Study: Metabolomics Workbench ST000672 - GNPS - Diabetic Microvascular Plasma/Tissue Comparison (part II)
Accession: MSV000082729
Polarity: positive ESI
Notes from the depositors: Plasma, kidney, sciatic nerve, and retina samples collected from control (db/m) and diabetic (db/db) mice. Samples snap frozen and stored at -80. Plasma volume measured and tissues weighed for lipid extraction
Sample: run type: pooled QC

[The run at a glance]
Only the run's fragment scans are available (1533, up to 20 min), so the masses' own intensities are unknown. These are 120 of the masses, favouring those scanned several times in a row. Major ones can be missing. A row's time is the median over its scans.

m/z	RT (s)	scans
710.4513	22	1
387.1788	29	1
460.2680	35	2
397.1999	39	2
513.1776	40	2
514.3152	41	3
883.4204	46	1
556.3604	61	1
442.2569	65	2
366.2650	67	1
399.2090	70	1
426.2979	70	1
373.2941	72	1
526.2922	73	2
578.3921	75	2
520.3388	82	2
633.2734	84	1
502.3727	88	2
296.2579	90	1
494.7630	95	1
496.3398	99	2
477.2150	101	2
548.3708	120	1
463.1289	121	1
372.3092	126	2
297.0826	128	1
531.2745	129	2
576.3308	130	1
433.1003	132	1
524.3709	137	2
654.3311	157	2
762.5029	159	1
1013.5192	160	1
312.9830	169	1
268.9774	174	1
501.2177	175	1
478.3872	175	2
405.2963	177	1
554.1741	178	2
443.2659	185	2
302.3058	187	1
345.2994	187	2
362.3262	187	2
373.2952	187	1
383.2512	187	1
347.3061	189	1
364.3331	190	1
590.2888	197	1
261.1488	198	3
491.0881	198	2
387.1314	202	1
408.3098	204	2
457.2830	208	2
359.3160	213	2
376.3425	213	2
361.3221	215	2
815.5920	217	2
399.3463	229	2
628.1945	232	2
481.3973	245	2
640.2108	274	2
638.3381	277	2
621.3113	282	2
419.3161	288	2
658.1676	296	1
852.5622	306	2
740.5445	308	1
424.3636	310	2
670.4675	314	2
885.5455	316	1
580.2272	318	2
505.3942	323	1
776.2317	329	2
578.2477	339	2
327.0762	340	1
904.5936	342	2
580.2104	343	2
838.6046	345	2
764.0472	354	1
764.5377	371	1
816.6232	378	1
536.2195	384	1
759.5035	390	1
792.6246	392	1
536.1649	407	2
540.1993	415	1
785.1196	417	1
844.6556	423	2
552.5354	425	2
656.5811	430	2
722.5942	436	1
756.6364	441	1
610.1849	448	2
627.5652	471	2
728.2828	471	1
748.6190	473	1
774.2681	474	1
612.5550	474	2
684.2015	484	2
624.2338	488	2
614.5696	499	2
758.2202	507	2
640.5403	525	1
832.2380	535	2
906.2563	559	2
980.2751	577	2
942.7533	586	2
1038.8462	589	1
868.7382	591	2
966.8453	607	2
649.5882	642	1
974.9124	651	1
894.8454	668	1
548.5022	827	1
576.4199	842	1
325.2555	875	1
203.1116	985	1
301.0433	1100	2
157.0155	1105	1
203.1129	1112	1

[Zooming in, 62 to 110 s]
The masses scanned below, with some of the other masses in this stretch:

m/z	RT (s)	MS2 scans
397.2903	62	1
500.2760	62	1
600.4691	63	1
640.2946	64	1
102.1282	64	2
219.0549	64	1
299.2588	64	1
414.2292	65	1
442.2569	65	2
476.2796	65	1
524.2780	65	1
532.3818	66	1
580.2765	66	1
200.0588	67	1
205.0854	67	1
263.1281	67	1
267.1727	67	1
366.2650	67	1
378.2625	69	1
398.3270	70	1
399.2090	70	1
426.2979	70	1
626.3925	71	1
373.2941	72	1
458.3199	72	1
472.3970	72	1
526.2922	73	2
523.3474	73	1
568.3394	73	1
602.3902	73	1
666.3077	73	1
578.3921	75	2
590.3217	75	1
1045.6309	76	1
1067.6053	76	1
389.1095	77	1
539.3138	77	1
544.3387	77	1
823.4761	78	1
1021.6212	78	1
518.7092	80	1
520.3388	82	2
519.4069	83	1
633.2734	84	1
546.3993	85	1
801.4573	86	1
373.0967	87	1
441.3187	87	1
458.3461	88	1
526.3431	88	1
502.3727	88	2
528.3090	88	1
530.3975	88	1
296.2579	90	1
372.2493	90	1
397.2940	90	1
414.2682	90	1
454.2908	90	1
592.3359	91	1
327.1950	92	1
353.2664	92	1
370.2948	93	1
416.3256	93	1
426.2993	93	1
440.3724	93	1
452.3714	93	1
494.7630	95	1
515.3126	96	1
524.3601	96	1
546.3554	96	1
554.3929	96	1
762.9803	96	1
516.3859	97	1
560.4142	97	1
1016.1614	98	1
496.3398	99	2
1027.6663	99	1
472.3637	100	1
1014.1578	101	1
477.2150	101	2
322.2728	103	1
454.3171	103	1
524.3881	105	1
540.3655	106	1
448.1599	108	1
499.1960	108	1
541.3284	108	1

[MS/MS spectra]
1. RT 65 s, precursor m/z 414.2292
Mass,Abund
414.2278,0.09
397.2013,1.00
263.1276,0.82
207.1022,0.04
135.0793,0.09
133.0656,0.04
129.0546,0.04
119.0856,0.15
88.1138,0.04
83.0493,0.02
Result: C24H32NO5+; most likely C24H28O5 as [M+NH4]+. No structure assigned.
Assigned peaks: 119.0856 = C9H11+; 207.1022 = C12H15O3+; 263.1276 = C15H19O4+; 397.2013 = C24H29O5+; 414.2278 = precursor

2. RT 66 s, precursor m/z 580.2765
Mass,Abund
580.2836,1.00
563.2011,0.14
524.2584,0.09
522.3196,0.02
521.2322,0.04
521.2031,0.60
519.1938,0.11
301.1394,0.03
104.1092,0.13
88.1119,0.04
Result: Precursor loses C3H9N to 521.2031. Fragments with one fitting formula: 88.1119 C5H14N+.

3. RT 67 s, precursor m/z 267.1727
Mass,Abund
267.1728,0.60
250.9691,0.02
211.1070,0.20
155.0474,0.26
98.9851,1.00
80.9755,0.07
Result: C12H27O4P, seen as [M+H]+; assigned to Tributyl phosphate, CCCCOP(=O)(OCCCC)OCCCC. Class: Organic phosphoric acids and derivatives.
Assigned peaks: 98.9851 = H4O4P+; 155.0474 = C4H12O4P+; 267.1728 = precursor
Ranked candidates for C12H27O4P [M+H]+: Tributyl phosphate, CCCCOP(=O)(OCCCC)OCCCC (0.92); not listed (0.08)

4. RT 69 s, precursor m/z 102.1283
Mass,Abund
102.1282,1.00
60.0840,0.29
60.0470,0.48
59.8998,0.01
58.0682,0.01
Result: Best ion formula, uncertain: C6H16N+.

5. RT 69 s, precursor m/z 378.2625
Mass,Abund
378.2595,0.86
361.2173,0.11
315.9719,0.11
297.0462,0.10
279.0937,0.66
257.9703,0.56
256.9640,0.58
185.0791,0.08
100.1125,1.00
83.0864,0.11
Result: Fragments with one fitting formula: 100.1125 C6H14N+, 83.0864 C6H11+.

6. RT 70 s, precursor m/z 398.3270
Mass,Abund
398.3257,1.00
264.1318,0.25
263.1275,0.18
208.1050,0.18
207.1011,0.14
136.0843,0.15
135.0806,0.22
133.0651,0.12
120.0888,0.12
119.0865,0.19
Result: Best ion formula, uncertain: C23H44NO4+.

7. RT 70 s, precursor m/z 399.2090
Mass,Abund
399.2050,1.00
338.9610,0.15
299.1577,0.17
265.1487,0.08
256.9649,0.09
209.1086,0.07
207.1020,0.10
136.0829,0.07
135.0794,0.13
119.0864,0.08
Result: Fragments with one fitting formula: 119.0864 C9H11+.

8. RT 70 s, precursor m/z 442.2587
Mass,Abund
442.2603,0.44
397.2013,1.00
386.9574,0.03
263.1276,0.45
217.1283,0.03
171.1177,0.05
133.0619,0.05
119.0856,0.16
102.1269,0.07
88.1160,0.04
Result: Precursor loses C2H7N to 397.2013. Fragments with one fitting formula: 119.0856 C9H11+, 102.1269 C6H16N+.

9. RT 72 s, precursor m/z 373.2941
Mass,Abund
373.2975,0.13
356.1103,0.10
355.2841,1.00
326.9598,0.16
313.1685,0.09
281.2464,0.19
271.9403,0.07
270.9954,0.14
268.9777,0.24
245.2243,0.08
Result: A weak lead: MG 18:1;O, C21H40O5, [M+H]+.
Assigned peaks: 281.2464 = C18H33O2+; 355.2841 = C21H39O4+; 373.2975 = precursor

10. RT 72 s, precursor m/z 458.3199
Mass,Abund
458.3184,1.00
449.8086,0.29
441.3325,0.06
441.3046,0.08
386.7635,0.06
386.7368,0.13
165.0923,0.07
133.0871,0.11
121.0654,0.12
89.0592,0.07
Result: Fragments with one fitting formula: 165.0923 C10H13O2+, 133.0871 C6H13O3+, 121.0654 C8H9O+, 89.0592 C4H9O2+. Commonly read as 133.0871 (polyethylene glycol unit), 89.0592 (polyethylene glycol unit), though other structures fit.

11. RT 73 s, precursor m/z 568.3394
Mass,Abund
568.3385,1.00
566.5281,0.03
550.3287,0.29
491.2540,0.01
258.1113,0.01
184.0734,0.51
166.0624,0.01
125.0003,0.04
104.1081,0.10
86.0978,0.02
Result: [M+H]+ of LPC 22:6, C30H50NO7P (rule-based lipid annotation). Double-bond position and branching are not determined.
Assigned peaks: 104.1081 = C5H14NO+; 125.0003 = C2H6O4P+; 184.0734 = C5H15NO4P+; 550.3287 = C30H49NO6P+; 568.3385 = precursor

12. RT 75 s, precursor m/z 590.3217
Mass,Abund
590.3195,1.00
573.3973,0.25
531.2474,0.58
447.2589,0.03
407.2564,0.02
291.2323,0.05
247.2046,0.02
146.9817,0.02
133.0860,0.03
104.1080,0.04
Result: Comes out with scan 11, and the two masses fit one molecule, C30H50NO7P, as [M+H]+ there and [M+Na]+ here. Probably LPC 22:6, C30H50NO7P, as [M+Na]+.
Assigned peaks: 104.1080 = C5H14NO+; 291.2323 = C19H31O2+; 531.2474 = C27H41NaO7P+; 590.3195 = precursor

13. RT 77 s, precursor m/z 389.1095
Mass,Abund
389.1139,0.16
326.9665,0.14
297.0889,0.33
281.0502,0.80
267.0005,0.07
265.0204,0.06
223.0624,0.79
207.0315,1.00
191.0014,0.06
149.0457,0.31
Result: Reads as siloxane background ion.

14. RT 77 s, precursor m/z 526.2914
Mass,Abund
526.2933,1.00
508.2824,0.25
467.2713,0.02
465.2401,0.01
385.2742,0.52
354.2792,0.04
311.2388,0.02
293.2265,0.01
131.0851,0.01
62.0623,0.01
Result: Fragments are those of a lysophosphatidylethanolamine. Mass fits LPE 22:6, C27H44NO7P, as [M+H]+. Double-bond position and branching are not determined.
Assigned peaks: 311.2388 = C22H31O+; 385.2742 = C25H37O3+; 508.2824 = C27H43NO6P+; 526.2933 = precursor

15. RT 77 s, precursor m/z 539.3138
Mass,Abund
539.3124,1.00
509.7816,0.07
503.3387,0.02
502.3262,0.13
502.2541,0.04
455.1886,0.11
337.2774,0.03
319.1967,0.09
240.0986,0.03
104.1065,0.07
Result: Precursor loses HCl to 503.3387. Fragments with one fitting formula: 104.1065 C5H14NO+. Commonly read as 104.1065 (choline), though other structures fit.

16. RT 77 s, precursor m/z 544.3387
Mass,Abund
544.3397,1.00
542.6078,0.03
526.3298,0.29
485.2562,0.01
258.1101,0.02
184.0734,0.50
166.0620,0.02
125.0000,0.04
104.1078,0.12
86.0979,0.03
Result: LPC 20:4, C28H50NO7P, [M+H]+; lysophosphatidylcholine by its class-specific fragments. The chain is known only by its carbons and double bonds.
Assigned peaks: 104.1078 = C5H14NO+; 125.0000 = C2H6O4P+; 184.0734 = C5H15NO4P+; 526.3298 = C28H49NO6P+; 544.3397 = precursor

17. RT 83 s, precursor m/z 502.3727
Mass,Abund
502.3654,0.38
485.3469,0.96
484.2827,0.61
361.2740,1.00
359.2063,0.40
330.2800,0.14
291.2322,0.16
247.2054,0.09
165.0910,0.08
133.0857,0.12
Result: Composition C27H52NO7+; not identified further.

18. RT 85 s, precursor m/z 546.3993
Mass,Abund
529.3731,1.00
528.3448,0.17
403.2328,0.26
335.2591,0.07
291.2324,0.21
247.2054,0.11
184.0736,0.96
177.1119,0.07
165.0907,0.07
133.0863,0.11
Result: Precursor loses NH3 to 529.3731.

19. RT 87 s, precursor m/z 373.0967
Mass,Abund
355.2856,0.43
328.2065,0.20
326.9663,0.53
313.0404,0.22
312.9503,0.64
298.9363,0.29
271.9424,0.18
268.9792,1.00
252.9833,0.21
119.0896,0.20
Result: Reads as metal adduct ion.

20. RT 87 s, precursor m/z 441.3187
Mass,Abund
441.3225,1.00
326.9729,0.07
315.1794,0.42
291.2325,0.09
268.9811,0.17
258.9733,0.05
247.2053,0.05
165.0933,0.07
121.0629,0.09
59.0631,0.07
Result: Best ion formula, uncertain: C23H46NaO6+.
Assigned peaks: 121.0629 = C6H10NaO+; 247.2053 = C15H28NaO+; 315.1794 = C14H28NaO6+; 441.3225 = precursor
Ranked candidates for C23H46O6 [M+Na]+: CC(C)COCCOCCOCCOCCCC(=O)OCCC(C)CC(C)(C)C (0.04); CC(C)CCCCCCOC(=O)CCCOCCOCCOCCOCC(C)C (0.04); 2-heptadecoxy-6-(hydroxymethyl)oxane-3,4,5-triol, CCCCCCCCCCCCCCCCCOC1OC(CO)C(O)C(O)C1O (0.04); not listed (0.88)

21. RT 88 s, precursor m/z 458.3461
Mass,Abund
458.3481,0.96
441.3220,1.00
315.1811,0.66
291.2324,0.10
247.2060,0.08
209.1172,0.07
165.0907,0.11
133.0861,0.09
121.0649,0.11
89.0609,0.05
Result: C25H48NO6+; most likely C25H44O6 as [M+NH4]+. No structure assigned. Class: Benzene and substituted derivatives.
Assigned peaks: 121.0649 = C8H9O+; 165.0907 = C10H13O2+; 209.1172 = C12H17O3+; 247.2060 = C17H27O+; 315.1811 = C16H27O6+; 441.3220 = C25H45O6+; 458.3481 = precursor
Ranked candidates for C25H44O6 [M+NH4]+: CCCCCCC(C)(C)c1ccc(OCCOCCOCCOCCOCCO)cc1 (0.50); CCCCCCCCCc1ccc(OCCOCCOCCOCCOCCO)cc1 (0.06); CCC(C)CCC(CC)c1ccc(OCCOCCOCCOCCOCCO)cc1 (0.04); CCCCCC(C)(CC)c1ccc(OCCOCCOCCOCCOCCO)cc1 (0.04); not listed (0.36)

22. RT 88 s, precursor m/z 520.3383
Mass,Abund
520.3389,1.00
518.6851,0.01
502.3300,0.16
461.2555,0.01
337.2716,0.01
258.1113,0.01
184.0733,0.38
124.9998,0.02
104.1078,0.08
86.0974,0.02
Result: lysophosphatidylcholine; LPC 18:2; C26H50NO7P; [M+H]+. Double-bond position and branching are not determined.
Assigned peaks: 86.0974 = C5H12N+; 104.1078 = C5H14NO+; 124.9998 = C2H6O4P+; 184.0733 = C5H15NO4P+; 502.3300 = C26H49NO6P+; 520.3389 = precursor

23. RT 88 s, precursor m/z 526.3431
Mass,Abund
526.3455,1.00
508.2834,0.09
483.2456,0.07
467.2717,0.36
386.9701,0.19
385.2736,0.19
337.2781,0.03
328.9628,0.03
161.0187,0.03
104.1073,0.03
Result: Precursor loses C3H9N to 467.2717. Fragments with one fitting formula: 104.1073 C5H14NO+.

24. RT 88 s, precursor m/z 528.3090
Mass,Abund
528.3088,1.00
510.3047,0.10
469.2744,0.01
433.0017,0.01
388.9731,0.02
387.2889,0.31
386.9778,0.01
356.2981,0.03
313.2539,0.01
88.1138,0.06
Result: lysophosphatidylethanolamine; LPE 22:5; C27H46NO7P; [M+H]+.
Assigned peaks: 387.2889 = C25H39O3+; 528.3088 = precursor

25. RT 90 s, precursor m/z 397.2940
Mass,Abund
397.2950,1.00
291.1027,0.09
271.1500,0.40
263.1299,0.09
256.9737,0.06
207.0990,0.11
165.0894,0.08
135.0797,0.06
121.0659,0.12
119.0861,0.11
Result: Composition C23H41O5+; not identified further. This scan alone may not settle the call.

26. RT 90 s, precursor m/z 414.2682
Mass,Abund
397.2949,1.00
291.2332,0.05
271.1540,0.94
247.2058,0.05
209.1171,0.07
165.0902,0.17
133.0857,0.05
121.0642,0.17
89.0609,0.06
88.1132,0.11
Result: Fragments with one fitting formula: 89.0609 C4H9O2+, 88.1132 C5H14N+.

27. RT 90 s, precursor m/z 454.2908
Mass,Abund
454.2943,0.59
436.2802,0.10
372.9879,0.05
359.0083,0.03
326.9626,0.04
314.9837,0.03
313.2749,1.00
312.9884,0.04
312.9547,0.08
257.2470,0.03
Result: [M+H]+ of LPE 16:0, C21H44NO7P (rule-based lipid annotation). The spectrum gives chain length, not branching or attachment site.
Assigned peaks: 313.2749 = C19H37O3+; 436.2802 = C21H43NO6P+; 454.2943 = precursor

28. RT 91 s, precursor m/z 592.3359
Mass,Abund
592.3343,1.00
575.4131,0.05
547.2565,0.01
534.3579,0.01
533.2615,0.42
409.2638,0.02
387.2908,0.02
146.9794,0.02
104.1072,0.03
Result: Probably LPC 22:5, C30H52NO7P, as [M+Na]+.
Assigned peaks: 104.1072 = C5H14NO+; 533.2615 = C27H43NaO7P+; 592.3343 = precursor

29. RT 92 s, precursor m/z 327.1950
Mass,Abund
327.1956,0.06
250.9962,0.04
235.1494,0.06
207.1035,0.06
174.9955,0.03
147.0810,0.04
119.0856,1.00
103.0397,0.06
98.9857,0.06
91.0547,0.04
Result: Best ion formula, uncertain: C21H27O3+.
Assigned peaks: 91.0547 = C7H7+; 103.0397 = C4H7O3+; 119.0856 = C9H11+; 235.1494 = C18H19+; 327.1956 = precursor

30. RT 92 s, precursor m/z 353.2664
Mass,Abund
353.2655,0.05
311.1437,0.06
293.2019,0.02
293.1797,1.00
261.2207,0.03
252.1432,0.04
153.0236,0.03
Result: Best ion formula, uncertain: C21H37O4+. This ion alone may not settle the call. Much of the strong signal is not assigned to this ion.

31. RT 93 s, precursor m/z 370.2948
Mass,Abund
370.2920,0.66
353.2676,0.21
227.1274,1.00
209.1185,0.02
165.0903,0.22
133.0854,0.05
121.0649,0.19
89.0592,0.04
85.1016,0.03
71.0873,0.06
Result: Tentative: MG 18:3 (C21H36O4, [M+NH4]+). The chain is known only by its carbons and double bonds. Belongs to monoacylglycerol.
Assigned peaks: 85.1016 = C6H13+; 121.0649 = C8H9O+; 165.0903 = C10H13O2+; 227.1274 = C12H19O4+; 370.2920 = precursor

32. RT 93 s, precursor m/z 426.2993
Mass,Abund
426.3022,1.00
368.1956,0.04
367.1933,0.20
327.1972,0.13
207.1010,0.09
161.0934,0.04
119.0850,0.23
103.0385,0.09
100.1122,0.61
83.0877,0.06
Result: Best ion formula, uncertain: C27H40NO3+.
Assigned peaks: 100.1122 = C6H14N+; 103.0385 = C4H7O3+; 119.0850 = C9H11+; 207.1010 = C12H15O3+; 327.1972 = C21H27O3+; 426.3022 = precursor

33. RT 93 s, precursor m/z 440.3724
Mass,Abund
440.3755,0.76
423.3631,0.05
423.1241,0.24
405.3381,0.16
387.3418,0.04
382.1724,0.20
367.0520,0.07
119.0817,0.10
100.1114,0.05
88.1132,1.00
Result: Tentative formulas, best first: C26H50NO4+, score 0.52. The first would be C26H49NO4 as [M+H]+. Under C26H50NO4+: assigned ions: 405.3381 C26H45O3+, 100.1114 C6H14N+, 88.1132 C5H14N+. Precursor loses H2O + NH3 to 405.3381.

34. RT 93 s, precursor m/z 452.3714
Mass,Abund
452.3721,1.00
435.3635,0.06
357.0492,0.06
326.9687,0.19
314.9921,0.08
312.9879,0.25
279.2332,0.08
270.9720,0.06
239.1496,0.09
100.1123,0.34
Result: Fragments with one fitting formula: 100.1123 C6H14N+.

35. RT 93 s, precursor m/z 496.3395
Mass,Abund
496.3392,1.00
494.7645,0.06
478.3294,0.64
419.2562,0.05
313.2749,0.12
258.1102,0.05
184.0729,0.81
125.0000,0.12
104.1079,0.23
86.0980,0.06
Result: [M+H]+ of LPC 16:0, C24H50NO7P (rule-based lipid annotation). Branching and the place of the chain on the backbone are not determined.
Assigned peaks: 104.1079 = C5H14NO+; 125.0000 = C2H6O4P+; 184.0729 = C5H15NO4P+; 258.1102 = C8H21NO6P+; 313.2749 = C19H37O3+; 419.2562 = C21H40O6P+; 478.3294 = C24H49NO6P+; 496.3392 = precursor

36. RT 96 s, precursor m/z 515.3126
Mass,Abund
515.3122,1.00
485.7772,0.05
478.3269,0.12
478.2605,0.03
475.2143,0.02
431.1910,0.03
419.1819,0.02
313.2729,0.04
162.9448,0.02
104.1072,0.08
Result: Fragments with one fitting formula: 104.1072 C5H14NO+. Commonly read as 104.1072 (choline), though other structures fit.

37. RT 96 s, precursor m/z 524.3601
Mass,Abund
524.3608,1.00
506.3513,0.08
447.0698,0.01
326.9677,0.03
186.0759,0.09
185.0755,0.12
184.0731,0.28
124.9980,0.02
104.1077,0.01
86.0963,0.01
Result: Best ion formula, uncertain: C26H53NO7P+. The selected precursor is its M+2 isotope peak.

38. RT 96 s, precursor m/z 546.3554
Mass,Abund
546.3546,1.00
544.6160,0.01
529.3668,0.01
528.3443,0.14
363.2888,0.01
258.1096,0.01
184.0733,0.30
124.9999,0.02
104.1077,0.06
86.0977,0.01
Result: Fragments are those of a lysophosphatidylcholine. Mass fits LPC 20:3, C28H52NO7P, as [M+H]+.
Assigned peaks: 104.1077 = C5H14NO+; 124.9999 = C2H6O4P+; 184.0733 = C5H15NO4P+; 528.3443 = C28H51NO6P+; 546.3546 = precursor

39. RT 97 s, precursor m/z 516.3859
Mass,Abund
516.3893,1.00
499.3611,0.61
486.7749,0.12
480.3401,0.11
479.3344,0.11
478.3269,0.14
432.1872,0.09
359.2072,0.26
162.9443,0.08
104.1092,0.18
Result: Best ion formula, uncertain: C28H54NO7+. This scan alone may not settle the call.

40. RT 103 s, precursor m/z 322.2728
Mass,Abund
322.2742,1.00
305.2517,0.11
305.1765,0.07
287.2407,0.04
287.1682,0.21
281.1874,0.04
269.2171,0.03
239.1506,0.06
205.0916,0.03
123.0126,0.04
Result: Best ion formula, uncertain: C20H36NO2+.

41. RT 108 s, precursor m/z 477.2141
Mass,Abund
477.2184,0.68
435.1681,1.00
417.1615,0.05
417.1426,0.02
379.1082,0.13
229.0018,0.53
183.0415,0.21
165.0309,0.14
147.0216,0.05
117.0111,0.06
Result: Best ion formula, uncertain: C22H39O7P2+. Class: Benzene and substituted derivatives.
Assigned peaks: 147.0216 = C5H8O3P+; 165.0309 = C5H10O4P+; 229.0018 = C5H11O6P2+; 379.1082 = C15H25O7P2+; 417.1615 = C19H31O6P2+; 435.1681 = C19H33O7P2+; 477.2184 = precursor

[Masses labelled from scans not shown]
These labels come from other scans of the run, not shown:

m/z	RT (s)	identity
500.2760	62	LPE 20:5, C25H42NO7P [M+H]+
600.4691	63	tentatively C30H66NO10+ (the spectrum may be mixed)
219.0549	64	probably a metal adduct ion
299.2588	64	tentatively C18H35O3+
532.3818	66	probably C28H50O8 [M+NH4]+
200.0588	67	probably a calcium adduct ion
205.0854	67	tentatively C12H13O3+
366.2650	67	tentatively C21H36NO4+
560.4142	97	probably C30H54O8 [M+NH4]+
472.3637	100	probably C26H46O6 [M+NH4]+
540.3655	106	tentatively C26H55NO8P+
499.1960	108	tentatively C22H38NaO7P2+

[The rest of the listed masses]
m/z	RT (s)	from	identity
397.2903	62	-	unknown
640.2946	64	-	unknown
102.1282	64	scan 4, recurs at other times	tentatively C6H16N+ (perhaps background, or a peak's tail)
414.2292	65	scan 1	probably C24H28O5 [M+NH4]+
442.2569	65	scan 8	unknown
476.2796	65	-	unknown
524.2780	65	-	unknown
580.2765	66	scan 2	unknown
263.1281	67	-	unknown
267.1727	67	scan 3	Tributyl phosphate, C12H27O4P [M+H]+, usually a lab contaminant
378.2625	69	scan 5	unknown
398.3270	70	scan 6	tentatively C23H44NO4+
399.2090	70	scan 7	unknown
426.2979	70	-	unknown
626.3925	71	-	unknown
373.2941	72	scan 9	tentatively MG 18:1;O, C21H40O5 [M+H]+
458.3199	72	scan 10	unknown
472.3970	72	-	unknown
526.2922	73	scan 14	LPE 22:6, C27H44NO7P [M+H]+
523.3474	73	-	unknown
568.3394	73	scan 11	LPC 22:6, C30H50NO7P [M+H]+
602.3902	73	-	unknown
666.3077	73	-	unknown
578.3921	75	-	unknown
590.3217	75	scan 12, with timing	probably [M+Na]+ of the molecule that gives 568.3394 (LPC 22:6)
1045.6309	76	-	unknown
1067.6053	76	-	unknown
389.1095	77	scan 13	probably a siloxane background ion
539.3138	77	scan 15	unknown
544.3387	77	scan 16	LPC 20:4, C28H50NO7P [M+H]+
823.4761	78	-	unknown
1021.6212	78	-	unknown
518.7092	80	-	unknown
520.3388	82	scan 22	LPC 18:2, C26H50NO7P [M+H]+
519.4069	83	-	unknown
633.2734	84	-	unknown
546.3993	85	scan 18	unknown
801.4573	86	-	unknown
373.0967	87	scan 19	probably a metal adduct ion
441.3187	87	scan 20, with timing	tentatively C23H46NaO6+, though it may just be [M+H]+ of the molecule that gives 458.3461 (C25H44O6)
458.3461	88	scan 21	probably C25H44O6 [M+NH4]+
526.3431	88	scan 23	unknown
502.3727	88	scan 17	probably C27H52NO7+
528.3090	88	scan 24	LPE 22:5, C27H46NO7P [M+H]+
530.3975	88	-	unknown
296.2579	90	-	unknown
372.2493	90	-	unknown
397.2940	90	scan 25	probably C23H41O5+
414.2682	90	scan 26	unknown
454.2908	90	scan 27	LPE 16:0, C21H44NO7P [M+H]+
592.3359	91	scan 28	likely LPC 22:5, C30H52NO7P [M+Na]+
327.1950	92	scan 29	tentatively C21H27O3+
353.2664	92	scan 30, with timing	probably [M+H]+ of the molecule that gives 370.2948 (tentatively MG 18:3 or an isomer)
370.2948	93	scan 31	tentatively MG 18:3 or an isomer, C21H36O4 [M+NH4]+
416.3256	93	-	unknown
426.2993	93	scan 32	tentatively C27H40NO3+
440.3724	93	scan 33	unknown
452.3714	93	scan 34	unknown
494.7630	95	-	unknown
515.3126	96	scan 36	unknown
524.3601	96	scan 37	perhaps an isotope peak of C26H53NO7P+
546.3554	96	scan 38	LPC 20:3, C28H52NO7P [M+H]+
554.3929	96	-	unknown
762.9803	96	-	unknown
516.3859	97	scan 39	tentatively C28H54NO7+
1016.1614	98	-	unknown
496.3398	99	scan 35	LPC 16:0, C24H50NO7P [M+H]+
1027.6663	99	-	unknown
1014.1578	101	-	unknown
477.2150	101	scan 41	tentatively C22H39O7P2+
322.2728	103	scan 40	tentatively C20H36NO2+
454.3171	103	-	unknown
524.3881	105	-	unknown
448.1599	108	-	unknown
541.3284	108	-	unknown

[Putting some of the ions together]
- At 73 s, 2 masses probably come from one molecule, LPC 22:6 (C30H50NO7P): 568.3394 [M+H]+ and 590.3217 [M+Na]+.
- At 93 s, 2 masses probably come from one molecule, tentatively MG 18:3 or an isomer (C21H36O4): 370.2948 [M+NH4]+ and 353.2664 [M+H]+.